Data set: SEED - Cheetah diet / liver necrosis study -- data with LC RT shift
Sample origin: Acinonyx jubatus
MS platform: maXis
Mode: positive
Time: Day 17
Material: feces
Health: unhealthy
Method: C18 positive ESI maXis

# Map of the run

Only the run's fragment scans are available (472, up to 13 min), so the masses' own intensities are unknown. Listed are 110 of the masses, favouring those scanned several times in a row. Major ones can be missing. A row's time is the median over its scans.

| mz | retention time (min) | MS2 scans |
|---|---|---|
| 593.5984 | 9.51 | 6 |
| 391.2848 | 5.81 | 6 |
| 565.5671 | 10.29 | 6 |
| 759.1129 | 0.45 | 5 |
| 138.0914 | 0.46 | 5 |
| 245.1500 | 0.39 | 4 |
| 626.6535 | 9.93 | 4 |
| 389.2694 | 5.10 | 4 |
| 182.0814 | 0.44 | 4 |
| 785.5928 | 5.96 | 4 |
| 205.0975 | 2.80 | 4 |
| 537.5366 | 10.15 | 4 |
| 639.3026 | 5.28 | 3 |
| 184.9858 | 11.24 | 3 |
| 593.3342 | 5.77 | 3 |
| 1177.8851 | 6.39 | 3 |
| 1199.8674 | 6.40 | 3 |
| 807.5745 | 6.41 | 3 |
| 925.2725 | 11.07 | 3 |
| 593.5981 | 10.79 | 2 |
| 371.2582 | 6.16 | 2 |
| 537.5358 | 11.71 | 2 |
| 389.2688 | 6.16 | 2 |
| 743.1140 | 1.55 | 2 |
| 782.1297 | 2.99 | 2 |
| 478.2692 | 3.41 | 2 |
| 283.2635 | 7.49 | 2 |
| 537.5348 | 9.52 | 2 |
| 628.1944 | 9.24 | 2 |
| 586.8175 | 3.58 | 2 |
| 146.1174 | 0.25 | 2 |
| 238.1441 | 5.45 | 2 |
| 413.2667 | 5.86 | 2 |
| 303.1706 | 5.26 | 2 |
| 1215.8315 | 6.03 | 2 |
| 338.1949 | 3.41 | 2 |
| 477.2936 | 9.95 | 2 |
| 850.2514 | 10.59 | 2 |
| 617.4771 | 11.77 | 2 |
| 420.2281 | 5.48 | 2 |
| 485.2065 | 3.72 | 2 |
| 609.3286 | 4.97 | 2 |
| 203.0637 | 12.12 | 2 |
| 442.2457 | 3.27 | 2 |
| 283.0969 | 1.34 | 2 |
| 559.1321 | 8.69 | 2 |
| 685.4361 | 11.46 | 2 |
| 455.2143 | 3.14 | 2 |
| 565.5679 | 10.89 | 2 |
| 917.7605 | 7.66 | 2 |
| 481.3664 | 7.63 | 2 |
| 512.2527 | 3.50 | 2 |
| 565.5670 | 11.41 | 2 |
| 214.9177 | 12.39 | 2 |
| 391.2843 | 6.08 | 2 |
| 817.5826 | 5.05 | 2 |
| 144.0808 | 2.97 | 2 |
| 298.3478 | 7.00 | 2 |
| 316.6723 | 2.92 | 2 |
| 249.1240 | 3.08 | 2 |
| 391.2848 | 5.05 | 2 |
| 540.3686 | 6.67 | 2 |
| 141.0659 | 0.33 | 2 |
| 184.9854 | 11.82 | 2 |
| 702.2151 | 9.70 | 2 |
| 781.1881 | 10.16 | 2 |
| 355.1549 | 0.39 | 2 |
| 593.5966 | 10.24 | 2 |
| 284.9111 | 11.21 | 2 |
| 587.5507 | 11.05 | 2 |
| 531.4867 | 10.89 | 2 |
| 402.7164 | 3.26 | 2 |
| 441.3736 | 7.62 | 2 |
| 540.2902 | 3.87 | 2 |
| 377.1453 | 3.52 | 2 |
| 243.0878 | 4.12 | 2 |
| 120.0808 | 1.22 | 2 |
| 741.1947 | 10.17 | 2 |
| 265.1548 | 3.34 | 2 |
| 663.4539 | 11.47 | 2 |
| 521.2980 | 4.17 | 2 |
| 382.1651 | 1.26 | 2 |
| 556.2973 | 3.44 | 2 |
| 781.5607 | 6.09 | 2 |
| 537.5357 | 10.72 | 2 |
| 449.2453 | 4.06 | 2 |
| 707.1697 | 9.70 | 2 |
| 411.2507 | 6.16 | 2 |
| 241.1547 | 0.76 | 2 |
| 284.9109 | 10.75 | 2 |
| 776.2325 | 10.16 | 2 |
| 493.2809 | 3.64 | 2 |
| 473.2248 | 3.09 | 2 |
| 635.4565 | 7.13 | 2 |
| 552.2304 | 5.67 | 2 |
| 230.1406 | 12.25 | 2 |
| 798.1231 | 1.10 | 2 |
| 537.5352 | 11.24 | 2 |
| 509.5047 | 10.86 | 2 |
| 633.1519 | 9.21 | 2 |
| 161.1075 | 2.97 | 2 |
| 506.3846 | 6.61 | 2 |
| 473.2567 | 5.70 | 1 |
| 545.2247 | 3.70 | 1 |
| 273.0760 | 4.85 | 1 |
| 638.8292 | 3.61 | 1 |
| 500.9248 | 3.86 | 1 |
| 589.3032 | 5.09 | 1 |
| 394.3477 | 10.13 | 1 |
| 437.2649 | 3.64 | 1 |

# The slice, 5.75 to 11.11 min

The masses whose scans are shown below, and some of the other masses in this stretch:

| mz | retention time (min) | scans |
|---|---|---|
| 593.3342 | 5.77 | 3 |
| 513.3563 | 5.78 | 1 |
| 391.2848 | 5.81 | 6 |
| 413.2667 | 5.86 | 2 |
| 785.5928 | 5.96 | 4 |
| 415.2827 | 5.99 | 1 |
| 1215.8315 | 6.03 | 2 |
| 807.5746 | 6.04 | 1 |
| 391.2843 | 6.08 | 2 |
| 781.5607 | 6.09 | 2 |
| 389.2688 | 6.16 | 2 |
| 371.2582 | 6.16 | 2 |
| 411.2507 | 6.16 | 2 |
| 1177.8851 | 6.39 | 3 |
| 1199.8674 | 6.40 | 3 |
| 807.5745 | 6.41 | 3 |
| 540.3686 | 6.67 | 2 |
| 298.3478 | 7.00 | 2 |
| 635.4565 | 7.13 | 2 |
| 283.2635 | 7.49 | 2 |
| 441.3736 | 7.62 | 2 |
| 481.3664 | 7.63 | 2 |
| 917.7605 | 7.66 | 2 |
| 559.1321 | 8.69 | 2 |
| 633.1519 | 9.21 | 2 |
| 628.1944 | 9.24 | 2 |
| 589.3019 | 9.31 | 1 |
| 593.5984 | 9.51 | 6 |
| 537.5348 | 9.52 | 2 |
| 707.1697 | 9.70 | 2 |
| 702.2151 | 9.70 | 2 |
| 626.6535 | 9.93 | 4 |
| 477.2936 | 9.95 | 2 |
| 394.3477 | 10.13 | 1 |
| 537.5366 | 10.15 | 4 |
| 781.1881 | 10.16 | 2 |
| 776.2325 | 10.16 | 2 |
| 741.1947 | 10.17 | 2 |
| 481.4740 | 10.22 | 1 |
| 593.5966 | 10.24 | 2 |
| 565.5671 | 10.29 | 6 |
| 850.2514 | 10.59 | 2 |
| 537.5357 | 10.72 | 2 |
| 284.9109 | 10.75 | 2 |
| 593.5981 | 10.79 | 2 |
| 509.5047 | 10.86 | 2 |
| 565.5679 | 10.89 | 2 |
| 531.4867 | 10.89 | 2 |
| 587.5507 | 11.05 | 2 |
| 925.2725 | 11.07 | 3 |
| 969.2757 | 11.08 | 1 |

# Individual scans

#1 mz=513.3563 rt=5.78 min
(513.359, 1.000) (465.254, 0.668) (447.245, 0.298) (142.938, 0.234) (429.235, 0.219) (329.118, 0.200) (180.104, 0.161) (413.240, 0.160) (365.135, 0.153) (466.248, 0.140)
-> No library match. Formula: undetermined.

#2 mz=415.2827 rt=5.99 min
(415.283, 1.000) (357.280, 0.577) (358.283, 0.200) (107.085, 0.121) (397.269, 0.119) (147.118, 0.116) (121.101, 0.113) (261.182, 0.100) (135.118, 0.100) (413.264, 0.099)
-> Level 3: C24H40O4 | [M+Na]+ | ChenoDeoxyCholic acid or isomer | CC(CCC(=O)O)C1CCC2C3C(O)CC4CC(O)CCC4(C)C3CCC12C Could also be Isodeoxycholic acid (CC(CCC(=O)O)C1CCC2C3C(O)CC4CCCCC4(C)C3CC(O)C12C). Class: Steroids and steroid derivatives.
Assigned peaks:
  107.085: C8H11+
  121.101: C9H13+
  261.182: C15H26NaO2+ (C9H14O2 lost)
  357.280: C24H37O2+
  415.283: precursor

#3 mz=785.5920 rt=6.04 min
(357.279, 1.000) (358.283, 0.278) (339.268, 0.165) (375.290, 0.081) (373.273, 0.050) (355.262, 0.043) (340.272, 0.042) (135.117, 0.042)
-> Elutes with scan 2, and together they fit one molecule, C24H40O4, as [M+Na]+ there and [2M+H]+ here. So this ion is probably C48H81O8+.
Assigned peaks:
  135.117: C10H15+
  339.268: C24H35O+
  355.262: C24H35O2+
  357.279: C24H37O2+
  373.273: C24H37O3+
  375.290: C24H39O3+

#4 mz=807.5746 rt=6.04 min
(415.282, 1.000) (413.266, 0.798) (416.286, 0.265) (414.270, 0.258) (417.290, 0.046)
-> Comes out with scan 2, and together they fit one molecule, C24H40O4, as [M+Na]+ there and [2M+Na]+ here. That would make the ion C48H80NaO8+.
Assigned peaks:
  413.266: C24H38NaO4+
  415.282: C24H40NaO4+

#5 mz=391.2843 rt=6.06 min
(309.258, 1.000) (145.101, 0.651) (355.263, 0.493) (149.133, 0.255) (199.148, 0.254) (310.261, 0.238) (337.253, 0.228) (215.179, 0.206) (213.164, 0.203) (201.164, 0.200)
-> 12-Ketolithocholic acid, C24H38O4, [M+H]+, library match (level 2). SMILES C1(=O)CC2C(CCC3CC(O)CCC32C)C2CCC(C(C)CCC(=O)O)C12C. Class: Steroids and steroid derivatives.
Assigned peaks:
  145.101: C11H13+
  149.133: C11H17+
  199.148: C15H19+ (C9H20O4 lost)
  201.164: C15H21+ (C9H18O4 lost)
  213.164: C16H21+ (C8H18O4 lost)
  215.179: C16H23+ (C8H16O4 lost)
  309.258: C23H33+
  337.253: C24H33O+ (3 H2O lost)
  355.263: C24H35O2+ (2 H2O lost)

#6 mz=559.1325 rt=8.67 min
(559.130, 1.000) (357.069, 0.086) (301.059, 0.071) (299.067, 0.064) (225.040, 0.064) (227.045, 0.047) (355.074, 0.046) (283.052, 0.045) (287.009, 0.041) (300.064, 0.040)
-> Likely siloxane background ion. A better scan would help confirm this. (p = 0.93)

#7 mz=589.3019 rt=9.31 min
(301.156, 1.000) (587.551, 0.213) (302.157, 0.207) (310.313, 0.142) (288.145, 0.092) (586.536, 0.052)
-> Likely formula C33H40N4O6 ([M+H]+, ion C33H41N4O6+). (p = 0.76). Likely class: Tetrapyrroles and derivatives. A better scan would help confirm this.
Candidates for C33H40N4O6 [M+H]+, with the chance of each:
  CCC1=C(C)C(=Cc2[nH]c(Cc3[nH]c(C=C4NC(=O)C(C)=C4CC)c(C)c3CCC(=O)O)c(CCC(=O)O)c2C)NC1=O (0.27)
  CCC1=C(C)C(=O)N=C1Cc1[nH]c(Cc2[nH]c(CC3=NC(=O)C(C)=C3CC)c(C)c2CCC(=O)O)c(CCC(=O)O)c1C (0.07)
  CCC1=C(C)C(=Cc2[nH]c(Cc3[nH]c(C=C4NC(=O)C(CC)=C4C)c(C)c3CCC(=O)O)c(CCC(=O)O)c2C)NC1=O (0.03)
  none of these (0.63)
Assigned peaks:
  288.145: C13H22NO6+
  301.156: C17H21N2O3+

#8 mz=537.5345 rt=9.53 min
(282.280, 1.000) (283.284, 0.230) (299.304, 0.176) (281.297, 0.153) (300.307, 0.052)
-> Likely formula C34H68N2O2 ([M+H]+, ion C34H69N2O2+). A better scan would help confirm this. (p = 0.81).
Candidates for C34H68N2O2 [M+H]+, with the chance of each:
  N-[2-(hexadecanoylamino)ethyl]hexadecanamide, CCCCCCCCCCCCCCCC(=O)NCCNC(=O)CCCCCCCCCCCCCCC (0.46)
  none of these (0.54)
Assigned peaks:
  282.280: C18H36NO+

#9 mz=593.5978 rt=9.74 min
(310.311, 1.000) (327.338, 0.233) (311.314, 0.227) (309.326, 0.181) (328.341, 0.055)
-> [M+H]+ of C38H76N2O2; probably CCCCCCCCCCCCCCCCCC(=O)NCCNC(=O)CCCCCCCCCCCCCCCCC or a near isomer. (p = 0.75). Likely class: Fatty Acyls.
Assigned peaks:
  309.326: C20H41N2+
  310.311: C20H40NO+
  327.338: C20H43N2O+

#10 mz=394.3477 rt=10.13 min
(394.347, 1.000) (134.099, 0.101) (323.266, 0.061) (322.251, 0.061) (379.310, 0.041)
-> Ion formula C28H44N+; adduct and structure open. A better scan would help confirm this.

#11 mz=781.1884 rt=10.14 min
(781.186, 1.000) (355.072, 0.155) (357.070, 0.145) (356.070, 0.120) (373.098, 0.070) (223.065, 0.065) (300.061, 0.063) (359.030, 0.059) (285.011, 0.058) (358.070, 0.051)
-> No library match. Formula: undetermined.

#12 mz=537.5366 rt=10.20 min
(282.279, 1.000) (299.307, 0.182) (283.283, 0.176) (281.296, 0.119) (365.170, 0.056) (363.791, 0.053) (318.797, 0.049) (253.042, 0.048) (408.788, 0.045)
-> [M+H]+ of C34H68N2O2; a weak lead is N-[2-(hexadecanoylamino)ethyl]hexadecanamide, CCCCCCCCCCCCCCCC(=O)NCCNC(=O)CCCCCCCCCCCCCCC or something close to it. (p = 0.59). Likely class: Fatty Acyls. A better scan would help confirm this.
Assigned peaks:
  281.296: C18H37N2+
  282.279: C18H36NO+
  299.307: C18H39N2O+

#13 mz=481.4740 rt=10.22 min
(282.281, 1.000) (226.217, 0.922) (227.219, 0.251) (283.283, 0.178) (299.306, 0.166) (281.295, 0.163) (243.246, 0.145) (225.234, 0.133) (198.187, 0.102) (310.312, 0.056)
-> Likely formula C30H60N2O2 ([M+H]+, ion C30H61N2O2+).

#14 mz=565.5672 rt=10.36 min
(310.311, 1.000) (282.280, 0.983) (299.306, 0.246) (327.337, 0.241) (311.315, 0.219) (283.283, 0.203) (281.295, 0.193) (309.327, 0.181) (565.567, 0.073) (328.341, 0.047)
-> [M+H]+ of C36H72N2O2; probably N-[2-(hexadecanoylamino)ethyl]octadecanamide, CCCCCCCCCCCCCCCCCC(=O)NCCNC(=O)CCCCCCCCCCCCCCC or a near isomer. (p = 0.73). Likely class: Fatty Acyls.
Assigned peaks:
  281.295: C18H37N2+
  282.280: C18H36NO+
  299.306: C18H39N2O+
  309.327: C20H41N2+
  310.311: C20H40NO+
  327.337: C20H43N2O+
  565.567: precursor

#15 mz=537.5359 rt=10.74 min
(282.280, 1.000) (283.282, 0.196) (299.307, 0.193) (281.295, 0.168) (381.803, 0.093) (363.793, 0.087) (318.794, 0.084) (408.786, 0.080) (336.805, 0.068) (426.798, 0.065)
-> [M+H]+ of C34H68N2O2; a weak lead is N-[2-(hexadecanoylamino)ethyl]hexadecanamide, CCCCCCCCCCCCCCCC(=O)NCCNC(=O)CCCCCCCCCCCCCCC or something close to it. (p = 0.65).
Assigned peaks:
  281.295: C18H37N2+
  282.280: C18H36NO+
  299.307: C18H39N2O+

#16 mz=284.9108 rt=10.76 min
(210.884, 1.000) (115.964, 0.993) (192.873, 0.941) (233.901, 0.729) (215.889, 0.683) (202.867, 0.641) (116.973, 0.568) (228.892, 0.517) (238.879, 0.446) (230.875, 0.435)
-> Likely inorganic or metal-containing ion. (p = 0.80)

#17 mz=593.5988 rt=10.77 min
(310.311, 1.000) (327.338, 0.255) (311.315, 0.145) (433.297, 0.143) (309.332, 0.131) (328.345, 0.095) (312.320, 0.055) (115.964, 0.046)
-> [M+H]+ of C38H76N2O2; probably CCCCCCCCCCCCCCCCCC(=O)NCCNC(=O)CCCCCCCCCCCCCCCCC or a near isomer. (p = 0.75). Likely class: Fatty Acyls.
Assigned peaks:
  310.311: C20H40NO+
  327.338: C20H43N2O+

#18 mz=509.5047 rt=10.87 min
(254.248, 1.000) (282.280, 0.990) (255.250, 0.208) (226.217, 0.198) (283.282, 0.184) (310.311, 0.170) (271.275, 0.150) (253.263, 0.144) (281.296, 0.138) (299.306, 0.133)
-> [M+H]+ of C32H64N2O2; a weak lead is N-[2-(tetradecanoylamino)ethyl]hexadecanamide, CCCCCCCCCCCCCCCC(=O)NCCNC(=O)CCCCCCCCCCCCC or something close to it. (p = 0.50). Likely class: Fatty Acyls.
Assigned peaks:
  226.217: C14H28NO+
  253.263: C16H33N2+
  254.248: C16H32NO+
  271.275: C16H35N2O+
  281.296: C18H37N2+
  282.280: C18H36NO+
  299.306: C18H39N2O+
  310.311: C20H40NO+ (C12H25NO lost)

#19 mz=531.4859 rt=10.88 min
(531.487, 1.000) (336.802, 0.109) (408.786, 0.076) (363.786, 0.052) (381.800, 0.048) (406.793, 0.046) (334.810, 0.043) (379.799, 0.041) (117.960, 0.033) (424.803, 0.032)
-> Elutes with scan 18, and together they fit one molecule, C32H64N2O2, as [M+H]+ there and [M+Na]+ here. That would make the ion C32H64N2NaO2+.

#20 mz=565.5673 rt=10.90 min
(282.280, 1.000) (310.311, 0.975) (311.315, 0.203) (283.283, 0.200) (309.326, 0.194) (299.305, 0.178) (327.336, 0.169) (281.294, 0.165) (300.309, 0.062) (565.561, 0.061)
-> [M+H]+ of C36H72N2O2; probably N-[2-(hexadecanoylamino)ethyl]octadecanamide, CCCCCCCCCCCCCCCCCC(=O)NCCNC(=O)CCCCCCCCCCCCCCC or a near isomer. (p = 0.73). Likely class: Fatty Acyls.
Assigned peaks:
  282.280: C18H36NO+
  299.305: C18H39N2O+
  309.326: C20H41N2+
  310.311: C20H40NO+
  327.336: C20H43N2O+
  565.561: precursor

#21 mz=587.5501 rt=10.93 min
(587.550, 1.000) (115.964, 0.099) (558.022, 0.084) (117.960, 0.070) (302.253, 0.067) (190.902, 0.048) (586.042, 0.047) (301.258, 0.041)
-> Ion formula C36H72N2NaO2+; adduct and structure open. This ion alone may not settle the call.

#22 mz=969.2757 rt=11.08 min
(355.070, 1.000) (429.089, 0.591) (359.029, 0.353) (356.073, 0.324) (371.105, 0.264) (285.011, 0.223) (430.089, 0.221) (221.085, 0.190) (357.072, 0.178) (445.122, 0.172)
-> Likely siloxane background ion. (p = 0.95)

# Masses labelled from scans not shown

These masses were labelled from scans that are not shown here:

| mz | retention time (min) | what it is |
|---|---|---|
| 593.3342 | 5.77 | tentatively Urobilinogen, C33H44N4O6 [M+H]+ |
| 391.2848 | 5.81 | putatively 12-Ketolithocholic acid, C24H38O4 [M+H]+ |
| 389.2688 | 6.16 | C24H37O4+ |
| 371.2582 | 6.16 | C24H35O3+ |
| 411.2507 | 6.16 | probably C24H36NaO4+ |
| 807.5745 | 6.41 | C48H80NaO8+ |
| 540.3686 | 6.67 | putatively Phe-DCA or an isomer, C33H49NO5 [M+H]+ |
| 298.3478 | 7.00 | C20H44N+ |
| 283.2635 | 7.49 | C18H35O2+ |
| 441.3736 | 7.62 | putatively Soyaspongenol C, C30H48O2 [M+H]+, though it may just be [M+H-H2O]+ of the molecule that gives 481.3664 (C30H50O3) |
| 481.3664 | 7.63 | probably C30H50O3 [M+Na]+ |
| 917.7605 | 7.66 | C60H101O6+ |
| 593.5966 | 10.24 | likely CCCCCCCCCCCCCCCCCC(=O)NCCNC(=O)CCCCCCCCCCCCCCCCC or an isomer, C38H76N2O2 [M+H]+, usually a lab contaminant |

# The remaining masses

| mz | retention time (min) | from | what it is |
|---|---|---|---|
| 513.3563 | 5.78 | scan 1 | no label |
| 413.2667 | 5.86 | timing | probably [M+Na]+ of the molecule that gives 391.2848 (putatively 12-Ketolithocholic acid) |
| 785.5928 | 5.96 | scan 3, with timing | probably [2M+H]+ of the molecule that gives 415.2827 (tentatively ChenoDeoxyCholic acid or an isomer) |
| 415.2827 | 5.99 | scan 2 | tentatively ChenoDeoxyCholic acid or an isomer, C24H40O4 [M+Na]+ |
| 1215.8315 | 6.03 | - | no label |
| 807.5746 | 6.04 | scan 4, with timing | probably [2M+Na]+ of the molecule that gives 415.2827 (tentatively ChenoDeoxyCholic acid or an isomer) |
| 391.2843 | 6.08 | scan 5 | putatively 12-Ketolithocholic acid, C24H38O4 [M+H]+ |
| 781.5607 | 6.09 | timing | probably [2M+H]+ of the molecule that gives 391.2843 (putatively 12-Ketolithocholic acid) |
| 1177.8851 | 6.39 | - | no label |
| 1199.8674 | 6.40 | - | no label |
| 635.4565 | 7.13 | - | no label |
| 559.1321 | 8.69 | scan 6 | probably a siloxane background ion |
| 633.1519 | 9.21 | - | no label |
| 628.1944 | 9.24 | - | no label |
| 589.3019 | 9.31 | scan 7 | probably C33H40N4O6 [M+H]+ |
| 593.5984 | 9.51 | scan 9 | likely CCCCCCCCCCCCCCCCCC(=O)NCCNC(=O)CCCCCCCCCCCCCCCCC or an isomer, C38H76N2O2 [M+H]+, usually a lab contaminant |
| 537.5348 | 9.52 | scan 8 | probably C34H68N2O2 [M+H]+ |
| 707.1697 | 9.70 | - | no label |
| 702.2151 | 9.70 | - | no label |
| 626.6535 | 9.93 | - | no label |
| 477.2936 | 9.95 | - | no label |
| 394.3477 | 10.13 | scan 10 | probably C28H44N+ |
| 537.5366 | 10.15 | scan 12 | tentatively N-[2-(hexadecanoylamino)ethyl]hexadecanamide or an isomer, C34H68N2O2 [M+H]+, usually a lab contaminant |
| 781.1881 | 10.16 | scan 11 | no label |
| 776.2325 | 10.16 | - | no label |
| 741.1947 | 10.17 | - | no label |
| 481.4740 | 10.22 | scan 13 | probably C30H60N2O2 [M+H]+ |
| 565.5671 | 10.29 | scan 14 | likely N-[2-(hexadecanoylamino)ethyl]octadecanamide or an isomer, C36H72N2O2 [M+H]+, usually a lab contaminant |
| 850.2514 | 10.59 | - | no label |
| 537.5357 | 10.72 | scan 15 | tentatively N-[2-(hexadecanoylamino)ethyl]hexadecanamide or an isomer, C34H68N2O2 [M+H]+, usually a lab contaminant |
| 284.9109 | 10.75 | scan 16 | probably an inorganic or metal-containing ion |
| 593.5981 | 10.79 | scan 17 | likely CCCCCCCCCCCCCCCCCC(=O)NCCNC(=O)CCCCCCCCCCCCCCCCC or an isomer, C38H76N2O2 [M+H]+, usually a lab contaminant |
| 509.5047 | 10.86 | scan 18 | tentatively N-[2-(tetradecanoylamino)ethyl]hexadecanamide or an isomer, C32H64N2O2 [M+H]+, usually a lab contaminant |
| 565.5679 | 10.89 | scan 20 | likely N-[2-(hexadecanoylamino)ethyl]octadecanamide or an isomer, C36H72N2O2 [M+H]+, usually a lab contaminant |
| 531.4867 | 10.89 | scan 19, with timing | probably [M+Na]+ of the molecule that gives 509.5047 (C32H64N2O2), usually a lab contaminant |
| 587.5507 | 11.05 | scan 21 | probably C36H72N2NaO2+ |
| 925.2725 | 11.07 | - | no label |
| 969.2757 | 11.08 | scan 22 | probably a siloxane background ion |

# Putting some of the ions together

- At 5.81 min, 2 masses probably come from one molecule, putatively 12-Ketolithocholic acid (C24H38O4): 391.2848 [M+H]+ and 413.2667 [M+Na]+.
- At 5.99 min, 3 masses probably come from one molecule, tentatively ChenoDeoxyCholic acid or an isomer (C24H40O4): 415.2827 [M+Na]+, 785.5928 [2M+H]+ and 807.5746 [2M+Na]+.
- At 6.08 min, 2 masses probably come from one molecule, putatively 12-Ketolithocholic acid (C24H38O4): 391.2843 [M+H]+ and 781.5607 [2M+H]+.
- At 10.86 min, 2 masses probably come from one molecule, tentatively N-[2-(tetradecanoylamino)ethyl]hexadecanamide or an isomer (C32H64N2O2), usually a lab contaminant: 509.5047 [M+H]+ and 531.4867 [M+Na]+.